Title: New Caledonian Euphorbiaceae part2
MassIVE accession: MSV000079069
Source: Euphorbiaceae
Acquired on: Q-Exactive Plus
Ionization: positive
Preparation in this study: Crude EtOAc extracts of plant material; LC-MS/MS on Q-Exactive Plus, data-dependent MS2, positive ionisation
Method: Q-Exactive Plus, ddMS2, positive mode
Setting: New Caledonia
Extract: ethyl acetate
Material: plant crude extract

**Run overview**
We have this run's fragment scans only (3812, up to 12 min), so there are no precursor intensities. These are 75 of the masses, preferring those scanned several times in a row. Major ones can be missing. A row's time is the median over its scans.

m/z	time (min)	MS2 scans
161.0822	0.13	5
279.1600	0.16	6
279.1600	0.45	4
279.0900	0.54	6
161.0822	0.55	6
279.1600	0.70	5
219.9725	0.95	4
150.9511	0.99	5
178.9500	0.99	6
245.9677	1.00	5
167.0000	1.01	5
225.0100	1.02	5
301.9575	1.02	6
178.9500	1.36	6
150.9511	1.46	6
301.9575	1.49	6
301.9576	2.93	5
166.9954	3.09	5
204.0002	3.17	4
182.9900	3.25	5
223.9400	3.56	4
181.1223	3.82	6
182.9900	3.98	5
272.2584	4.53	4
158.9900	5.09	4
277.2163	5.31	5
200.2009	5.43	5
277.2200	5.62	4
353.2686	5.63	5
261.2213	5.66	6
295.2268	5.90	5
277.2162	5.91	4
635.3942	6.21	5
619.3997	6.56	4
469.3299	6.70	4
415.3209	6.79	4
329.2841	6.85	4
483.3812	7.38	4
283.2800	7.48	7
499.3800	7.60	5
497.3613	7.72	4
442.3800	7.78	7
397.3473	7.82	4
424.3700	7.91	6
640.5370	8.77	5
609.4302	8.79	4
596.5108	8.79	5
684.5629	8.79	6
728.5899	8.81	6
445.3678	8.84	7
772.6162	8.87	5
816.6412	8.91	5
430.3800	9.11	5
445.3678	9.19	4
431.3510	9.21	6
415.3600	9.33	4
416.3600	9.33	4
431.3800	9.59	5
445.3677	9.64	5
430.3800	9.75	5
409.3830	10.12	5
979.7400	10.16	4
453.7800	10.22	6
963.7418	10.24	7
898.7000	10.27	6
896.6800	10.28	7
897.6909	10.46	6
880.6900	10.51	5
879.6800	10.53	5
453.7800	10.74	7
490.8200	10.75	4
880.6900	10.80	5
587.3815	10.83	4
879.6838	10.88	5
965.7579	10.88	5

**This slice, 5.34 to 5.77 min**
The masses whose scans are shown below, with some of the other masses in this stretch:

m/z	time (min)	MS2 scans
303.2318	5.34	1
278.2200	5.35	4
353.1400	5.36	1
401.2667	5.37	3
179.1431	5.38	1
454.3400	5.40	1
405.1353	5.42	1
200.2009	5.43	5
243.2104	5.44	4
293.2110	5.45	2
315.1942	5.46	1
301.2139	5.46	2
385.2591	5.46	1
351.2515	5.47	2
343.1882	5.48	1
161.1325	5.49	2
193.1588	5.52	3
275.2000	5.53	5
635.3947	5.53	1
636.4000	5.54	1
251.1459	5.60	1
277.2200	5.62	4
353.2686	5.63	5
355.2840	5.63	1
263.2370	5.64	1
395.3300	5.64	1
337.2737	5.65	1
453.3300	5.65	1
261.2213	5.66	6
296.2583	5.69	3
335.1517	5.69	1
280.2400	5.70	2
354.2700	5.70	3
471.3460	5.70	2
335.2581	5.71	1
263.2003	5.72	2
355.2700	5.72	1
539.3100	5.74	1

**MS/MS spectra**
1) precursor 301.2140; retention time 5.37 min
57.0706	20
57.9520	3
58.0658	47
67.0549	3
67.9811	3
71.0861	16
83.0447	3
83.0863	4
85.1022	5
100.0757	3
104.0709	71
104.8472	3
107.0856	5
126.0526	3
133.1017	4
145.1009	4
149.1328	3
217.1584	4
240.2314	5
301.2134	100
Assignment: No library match. No formula scored well. By mass alone: 133.1017 C10H13+, 107.0856 C8H11+, 104.0709 C4H10NO2+, 71.0861 C5H11+.

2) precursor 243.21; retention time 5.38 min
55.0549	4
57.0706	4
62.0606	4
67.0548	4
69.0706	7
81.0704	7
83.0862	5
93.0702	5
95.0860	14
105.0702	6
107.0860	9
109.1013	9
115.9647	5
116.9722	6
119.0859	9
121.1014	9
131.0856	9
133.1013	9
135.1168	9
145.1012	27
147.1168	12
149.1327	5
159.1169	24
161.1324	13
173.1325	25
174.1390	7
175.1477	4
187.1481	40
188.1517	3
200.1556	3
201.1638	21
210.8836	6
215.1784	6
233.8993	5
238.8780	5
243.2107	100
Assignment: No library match. No formula scored well. By mass alone: 173.1325 C13H17+, 161.1324 C12H17+, 159.1169 C12H15+, 149.1327 C11H17+, 147.1168 C11H15+, 145.1012 C11H13+, 135.1168 C10H15+, 133.1013 C10H13+, 131.0856 C10H11+, 119.0859 C9H11+, 109.1013 C8H13+, 107.0860 C8H11+, 105.0702 C8H9+, 95.0860 C7H11+, 93.0702 C7H9+, 83.0862 C6H11+, 81.0704 C6H9+, 67.0548 C5H7+.

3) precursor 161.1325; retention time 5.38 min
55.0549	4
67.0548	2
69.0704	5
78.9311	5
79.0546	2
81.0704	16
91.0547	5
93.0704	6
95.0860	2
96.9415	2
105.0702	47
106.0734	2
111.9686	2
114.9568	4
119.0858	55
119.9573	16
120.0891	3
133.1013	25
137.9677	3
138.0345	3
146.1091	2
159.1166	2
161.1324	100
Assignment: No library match. No formula scored well. By mass alone: 133.1013 C10H13+, 119.0858 C9H11+, 105.0702 C8H9+, 93.0704 C7H9+, 91.0547 C7H7+, 81.0704 C6H9+, 69.0704 C5H9+.

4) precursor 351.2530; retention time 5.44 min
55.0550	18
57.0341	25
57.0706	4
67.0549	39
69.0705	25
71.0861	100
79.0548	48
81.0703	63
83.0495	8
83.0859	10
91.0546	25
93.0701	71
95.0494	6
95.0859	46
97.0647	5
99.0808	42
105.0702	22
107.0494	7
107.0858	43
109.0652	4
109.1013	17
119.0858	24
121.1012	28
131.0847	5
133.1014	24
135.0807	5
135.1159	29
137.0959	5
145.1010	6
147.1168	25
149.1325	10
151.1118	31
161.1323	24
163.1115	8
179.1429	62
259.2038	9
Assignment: Level 3: C21H34O4 | [M+H]+ | 10-Gingerol or isomer | C(C(=O)CCc1ccc(O)c(OC)c1)C(O)CCCCCCCCC Chain isomers are possible. Compound class: Benzenoids / Phenols.
Peak assignments:
- 55.0550: C4H7+
- 57.0341: C3H5O+
- 57.0706: C4H9+
- 67.0549: C5H7+
- 69.0705: C5H9+
- 71.0861: C5H11+
- 79.0548: C6H7+
- 81.0703: C6H9+
- 83.0495: C5H7O+
- 83.0859: C6H11+
- 91.0546: C7H7+
- 93.0701: C7H9+
- 95.0859: C7H11+
- 97.0647: C6H9O+
- 105.0702: C8H9+
- 107.0858: C8H11+
- 109.1013: C8H13+
- 119.0858: C9H11+
- 133.1014: C10H13+
- 147.1168: C11H15+
- 149.1325: C11H17+

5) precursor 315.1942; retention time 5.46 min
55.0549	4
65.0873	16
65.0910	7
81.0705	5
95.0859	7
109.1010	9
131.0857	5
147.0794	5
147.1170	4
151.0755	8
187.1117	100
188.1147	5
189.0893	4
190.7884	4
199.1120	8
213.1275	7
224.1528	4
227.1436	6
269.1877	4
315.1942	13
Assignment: Tentative: 1,4a-dimethyl-9-oxo-7-propan-2-yl-3,4,10,10a-tetrahydro-2H-phenanthrene-1-carboxylic acid (C20H26O3, [M+H]+), CC(C)c1ccc2c(c1)C(=O)CC1C(C)(C(=O)O)CCCC21C, or a close isomer. (Prenol lipids).
Peak assignments:
- 131.0857: C10H11+
- 187.1117: C13H15O+
- 199.1120: C14H15O+
- 213.1275: C15H17O+
- 227.1436: C16H19O+
- 315.1942: precursor

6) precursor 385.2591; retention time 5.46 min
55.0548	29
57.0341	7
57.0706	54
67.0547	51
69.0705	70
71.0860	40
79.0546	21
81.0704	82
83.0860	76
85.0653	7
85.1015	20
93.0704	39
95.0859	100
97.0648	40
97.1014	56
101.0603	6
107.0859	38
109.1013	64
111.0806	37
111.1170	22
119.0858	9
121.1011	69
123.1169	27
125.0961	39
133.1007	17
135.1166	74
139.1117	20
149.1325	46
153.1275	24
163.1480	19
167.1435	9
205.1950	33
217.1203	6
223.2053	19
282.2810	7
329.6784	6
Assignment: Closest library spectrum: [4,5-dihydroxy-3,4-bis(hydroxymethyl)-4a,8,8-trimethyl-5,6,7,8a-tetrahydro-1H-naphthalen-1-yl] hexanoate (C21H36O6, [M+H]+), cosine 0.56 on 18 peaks; too weak to name it. No formula scored well. By mass alone: 167.1435 C11H19O+, 163.1480 C12H19+, 153.1275 C10H17O+, 149.1325 C11H17+, 139.1117 C9H15O+, 135.1166 C10H15+, 125.0961 C8H13O+, 123.1169 C9H15+, 119.0858 C9H11+, 111.1170 C8H15+, 111.0806 C7H11O+, 109.1013 C8H13+, 107.0859 C8H11+, 101.0603 C5H9O2+, 97.1014 C7H13+, 97.0648 C6H9O+, 95.0859 C7H11+, 93.0704 C7H9+, 85.1015 C6H13+, 85.0653 C5H9O+, 83.0860 C6H11+, 81.0704 C6H9+, 79.0546 C6H7+, 71.0860 C5H11+, 69.0705 C5H9+, 67.0547 C5H7+, 55.0548 C4H7+.

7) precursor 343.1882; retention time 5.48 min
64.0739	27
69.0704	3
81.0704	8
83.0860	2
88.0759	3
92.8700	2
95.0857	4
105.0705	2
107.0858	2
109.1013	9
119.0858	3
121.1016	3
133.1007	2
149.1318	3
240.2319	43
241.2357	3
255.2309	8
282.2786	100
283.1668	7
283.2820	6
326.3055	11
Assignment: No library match. No formula scored well. By mass alone: 109.1013 C8H13+, 81.0704 C6H9+.

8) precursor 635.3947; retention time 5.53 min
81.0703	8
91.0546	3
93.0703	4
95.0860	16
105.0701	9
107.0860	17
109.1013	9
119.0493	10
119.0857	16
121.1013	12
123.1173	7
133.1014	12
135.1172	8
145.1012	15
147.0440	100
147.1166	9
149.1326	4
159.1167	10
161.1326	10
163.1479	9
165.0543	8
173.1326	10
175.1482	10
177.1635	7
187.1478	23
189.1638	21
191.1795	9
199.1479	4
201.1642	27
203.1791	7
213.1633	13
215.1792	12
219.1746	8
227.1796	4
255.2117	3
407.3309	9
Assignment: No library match. No formula scored well. By mass alone: 173.1326 C13H17+, 163.1479 C12H19+, 161.1326 C12H17+, 159.1167 C12H15+, 147.1166 C11H15+, 145.1012 C11H13+, 135.1172 C10H15+, 133.1014 C10H13+, 123.1173 C9H15+, 119.0857 C9H11+, 109.1013 C8H13+, 107.0860 C8H11+, 105.0701 C8H9+, 95.0860 C7H11+, 81.0703 C6H9+.

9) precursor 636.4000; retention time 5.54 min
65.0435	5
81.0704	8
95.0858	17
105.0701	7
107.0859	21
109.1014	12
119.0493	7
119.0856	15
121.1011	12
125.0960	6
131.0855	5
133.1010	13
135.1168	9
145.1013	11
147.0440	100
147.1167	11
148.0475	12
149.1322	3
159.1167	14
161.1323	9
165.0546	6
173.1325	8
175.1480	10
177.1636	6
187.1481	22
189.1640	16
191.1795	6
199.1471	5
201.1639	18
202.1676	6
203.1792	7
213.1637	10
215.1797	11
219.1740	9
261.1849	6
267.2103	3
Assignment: Ion formula probably C39H55O7+. What was isolated is the M+1 isotope of that ion.

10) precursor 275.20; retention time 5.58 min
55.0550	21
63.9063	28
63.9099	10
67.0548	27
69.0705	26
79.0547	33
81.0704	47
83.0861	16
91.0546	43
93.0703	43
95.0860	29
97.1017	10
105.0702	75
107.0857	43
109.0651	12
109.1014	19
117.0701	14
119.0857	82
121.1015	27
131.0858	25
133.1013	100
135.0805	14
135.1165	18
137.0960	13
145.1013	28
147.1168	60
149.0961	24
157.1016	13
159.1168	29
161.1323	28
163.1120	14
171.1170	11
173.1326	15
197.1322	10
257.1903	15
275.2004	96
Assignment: C18H28O3, seen as [M+H-H2O]+: FA 18:4;O. Only the carbons, unsaturation and extra oxygens of the chain are known. Belongs to fatty acid.
Peak assignments:
- 55.0550: C4H7+
- 67.0548: C5H7+
- 69.0705: C5H9+
- 79.0547: C6H7+
- 81.0704: C6H9+
- 83.0861: C6H11+
- 91.0546: C7H7+
- 93.0703: C7H9+
- 95.0860: C7H11+
- 97.1017: C7H13+
- 105.0702: C8H9+
- 107.0857: C8H11+
- 109.0651: C7H9O+
- 109.1014: C8H13+
- 117.0701: C9H9+
- 119.0857: C9H11+
- 131.0858: C10H11+
- 133.1013: C10H13+
- 135.0805: C9H11O+
- 135.1165: C10H15+
- 137.0960: C9H13O+
- 145.1013: C11H13+
- 147.1168: C11H15+
- 149.0961: C10H13O+
- 157.1016: C12H13+
- 159.1168: C12H15+
- 161.1323: C12H17+
- 163.1120: C11H15O+
- 171.1170: C13H15+
- 173.1326: C13H17+
- 257.1903: C18H25O+
- 275.2004: precursor

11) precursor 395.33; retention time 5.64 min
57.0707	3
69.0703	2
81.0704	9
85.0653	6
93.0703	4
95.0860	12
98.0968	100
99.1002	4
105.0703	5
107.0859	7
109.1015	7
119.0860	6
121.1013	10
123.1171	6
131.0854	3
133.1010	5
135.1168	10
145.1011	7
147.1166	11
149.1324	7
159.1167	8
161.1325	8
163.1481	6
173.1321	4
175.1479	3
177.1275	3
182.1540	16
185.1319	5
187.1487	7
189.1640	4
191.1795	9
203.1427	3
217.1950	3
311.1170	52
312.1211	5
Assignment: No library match. No formula scored well. By mass alone: 163.1481 C12H19+, 161.1325 C12H17+, 159.1167 C12H15+, 149.1324 C11H17+, 147.1166 C11H15+, 145.1011 C11H13+, 135.1168 C10H15+, 133.1010 C10H13+, 123.1171 C9H15+, 119.0860 C9H11+, 109.1015 C8H13+, 107.0859 C8H11+, 105.0703 C8H9+, 98.0968 C6H12N+, 95.0860 C7H11+, 85.0653 C5H9O+, 81.0704 C6H9+.

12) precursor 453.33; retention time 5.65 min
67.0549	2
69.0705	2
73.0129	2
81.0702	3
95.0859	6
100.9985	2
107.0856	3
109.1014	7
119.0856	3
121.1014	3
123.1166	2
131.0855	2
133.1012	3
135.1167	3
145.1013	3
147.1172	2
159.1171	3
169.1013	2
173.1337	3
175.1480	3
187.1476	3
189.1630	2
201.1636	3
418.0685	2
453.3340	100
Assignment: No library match. No formula scored well. By mass alone: 169.1013 C13H13+, 159.1171 C12H15+, 147.1172 C11H15+, 145.1013 C11H13+, 135.1167 C10H15+, 133.1012 C10H13+, 131.0855 C10H11+, 123.1166 C9H15+, 119.0856 C9H11+, 109.1014 C8H13+, 107.0856 C8H11+, 95.0859 C7H11+, 81.0702 C6H9+, 69.0705 C5H9+.

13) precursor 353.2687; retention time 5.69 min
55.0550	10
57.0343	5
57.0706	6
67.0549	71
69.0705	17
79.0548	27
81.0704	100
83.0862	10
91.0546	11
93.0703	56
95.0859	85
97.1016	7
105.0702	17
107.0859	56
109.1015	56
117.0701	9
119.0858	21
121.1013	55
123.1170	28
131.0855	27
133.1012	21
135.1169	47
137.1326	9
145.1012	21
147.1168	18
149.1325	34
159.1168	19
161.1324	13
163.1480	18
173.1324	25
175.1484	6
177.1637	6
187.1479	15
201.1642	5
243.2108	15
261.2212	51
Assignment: C21H36O4, seen as [M+H]+: MG 18:3. Compound class: monoacylglycerol.
Peak assignments:
- 55.0550: C4H7+
- 57.0343: C3H5O+
- 57.0706: C4H9+
- 67.0549: C5H7+
- 69.0705: C5H9+
- 79.0548: C6H7+
- 81.0704: C6H9+
- 83.0862: C6H11+
- 91.0546: C7H7+
- 93.0703: C7H9+
- 95.0859: C7H11+
- 97.1016: C7H13+
- 105.0702: C8H9+
- 107.0859: C8H11+
- 109.1015: C8H13+
- 117.0701: C9H9+
- 119.0858: C9H11+
- 123.1170: C9H15+
- 131.0855: C10H11+
- 133.1012: C10H13+
- 135.1169: C10H15+
- 137.1326: C10H17+
- 145.1012: C11H13+
- 147.1168: C11H15+
- 149.1325: C11H17+
- 159.1168: C12H15+
- 161.1324: C12H17+
- 163.1480: C12H19+
- 173.1324: C13H17+
- 175.1484: C13H19+
- 177.1637: C13H21+
- 187.1479: C14H19+
- 243.2108: C18H27+
- 261.2212: C18H29O+

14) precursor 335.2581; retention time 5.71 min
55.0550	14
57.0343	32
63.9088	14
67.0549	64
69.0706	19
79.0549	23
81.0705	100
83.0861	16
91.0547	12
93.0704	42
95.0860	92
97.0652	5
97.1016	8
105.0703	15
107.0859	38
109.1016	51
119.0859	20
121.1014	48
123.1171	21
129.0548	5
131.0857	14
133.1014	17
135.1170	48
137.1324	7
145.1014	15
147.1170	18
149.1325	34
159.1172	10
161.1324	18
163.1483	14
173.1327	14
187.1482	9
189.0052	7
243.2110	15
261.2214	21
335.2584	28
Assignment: Appears at about the same time as scan 13, and the two masses fit one molecule, C21H36O4, as [M+H]+ there and [M+H-H2O]+ here. Going by this scan only: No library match. No formula scored well. By mass alone: 173.1327 C13H17+, 163.1483 C12H19+, 161.1324 C12H17+, 159.1172 C12H15+, 149.1325 C11H17+, 147.1170 C11H15+, 145.1014 C11H13+, 137.1324 C10H17+, 135.1170 C10H15+, 133.1014 C10H13+, 131.0857 C10H11+, 129.0548 C6H9O3+, 123.1171 C9H15+, 119.0859 C9H11+, 109.1016 C8H13+, 107.0859 C8H11+, 105.0703 C8H9+, 97.1016 C7H13+, 97.0652 C6H9O+, 95.0860 C7H11+, 93.0704 C7H9+, 91.0547 C7H7+, 83.0861 C6H11+, 81.0705 C6H9+, 79.0549 C6H7+.

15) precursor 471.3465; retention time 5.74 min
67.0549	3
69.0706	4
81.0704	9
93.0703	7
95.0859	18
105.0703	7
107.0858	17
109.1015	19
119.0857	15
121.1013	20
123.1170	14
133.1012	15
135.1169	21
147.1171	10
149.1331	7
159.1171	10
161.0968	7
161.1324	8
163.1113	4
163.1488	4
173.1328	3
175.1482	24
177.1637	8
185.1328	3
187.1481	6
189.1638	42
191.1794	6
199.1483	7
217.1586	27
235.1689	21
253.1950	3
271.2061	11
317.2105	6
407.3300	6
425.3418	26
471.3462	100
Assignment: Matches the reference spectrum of enoxolone. Formula C30H46O4, ion [M+H]+, structure C1CC2(C)C(CCC3(C)C2C(=O)C=C2C4CC(C)(C(=O)O)CCC4(C)CCC23C)C(C)(C)C1O. The isomer CC1(C(=O)O)CCC2(C)CCC3(C)C(=C2C1)CC(=O)C1C2(C)CCC(O)C(C)(C)C2CCC13C fits about as well. (Prenol lipids).
Peak assignments:
- 81.0704: C6H9+
- 93.0703: C7H9+
- 95.0859: C7H11+
- 107.0858: C8H11+
- 109.1015: C8H13+
- 119.0857: C9H11+
- 123.1170: C9H15+
- 133.1012: C10H13+
- 135.1169: C10H15+
- 147.1171: C11H15+
- 149.1331: C11H17+
- 161.1324: C12H17+
- 173.1328: C13H17+
- 175.1482: C13H19+
- 177.1637: C13H21+
- 189.1638: C14H21+
- 191.1794: C14H23+
- 199.1483: C15H19+
- 217.1586: C15H21O+
- 235.1689: C15H23O2+
- 253.1950: C19H25+
- 271.2061: C19H27O+
- 425.3418: C29H45O2+
- 471.3462: precursor

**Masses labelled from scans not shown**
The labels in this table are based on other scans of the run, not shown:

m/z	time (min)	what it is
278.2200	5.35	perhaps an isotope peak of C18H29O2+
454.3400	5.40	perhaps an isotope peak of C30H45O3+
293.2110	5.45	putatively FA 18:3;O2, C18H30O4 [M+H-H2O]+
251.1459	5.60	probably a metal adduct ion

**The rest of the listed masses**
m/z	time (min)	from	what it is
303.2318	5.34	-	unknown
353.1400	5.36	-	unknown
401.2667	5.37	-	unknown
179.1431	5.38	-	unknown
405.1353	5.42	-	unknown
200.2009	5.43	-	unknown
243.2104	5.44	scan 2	unknown
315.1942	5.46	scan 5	tentatively 1,4a-dimethyl-9-oxo-7-propan-2-yl-3,4,10,10a-tetrahydro-2H-phenanthrene-1-carboxylic acid or an isomer, C20H26O3 [M+H]+
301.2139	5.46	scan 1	unknown
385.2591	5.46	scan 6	unknown
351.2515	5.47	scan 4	tentatively 10-Gingerol or an isomer, C21H34O4 [M+H]+
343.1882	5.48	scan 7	unknown
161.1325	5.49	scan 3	unknown
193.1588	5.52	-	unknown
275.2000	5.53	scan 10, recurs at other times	putatively FA 18:4;O, C18H28O3 [M+H-H2O]+ (perhaps background, or a peak's tail)
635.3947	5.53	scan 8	unknown
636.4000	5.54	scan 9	perhaps an isotope peak of C39H55O7+
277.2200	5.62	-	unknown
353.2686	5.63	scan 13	putatively MG 18:3, C21H36O4 [M+H]+
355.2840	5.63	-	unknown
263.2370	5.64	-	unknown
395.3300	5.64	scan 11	unknown
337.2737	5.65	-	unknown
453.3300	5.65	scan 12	unknown
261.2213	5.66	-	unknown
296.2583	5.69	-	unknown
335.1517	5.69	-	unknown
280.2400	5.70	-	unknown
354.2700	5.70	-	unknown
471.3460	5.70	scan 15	putatively enoxolone or an isomer, C30H46O4 [M+H]+
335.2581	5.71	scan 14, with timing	probably [M+H-H2O]+ of the molecule that gives 353.2686 (putatively MG 18:3)
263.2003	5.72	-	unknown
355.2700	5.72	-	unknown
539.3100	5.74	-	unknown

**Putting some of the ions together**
- At 5.63 min, 2 masses probably come from one molecule, putatively MG 18:3 (C21H36O4): 353.2686 [M+H]+ and 335.2581 [M+H-H2O]+.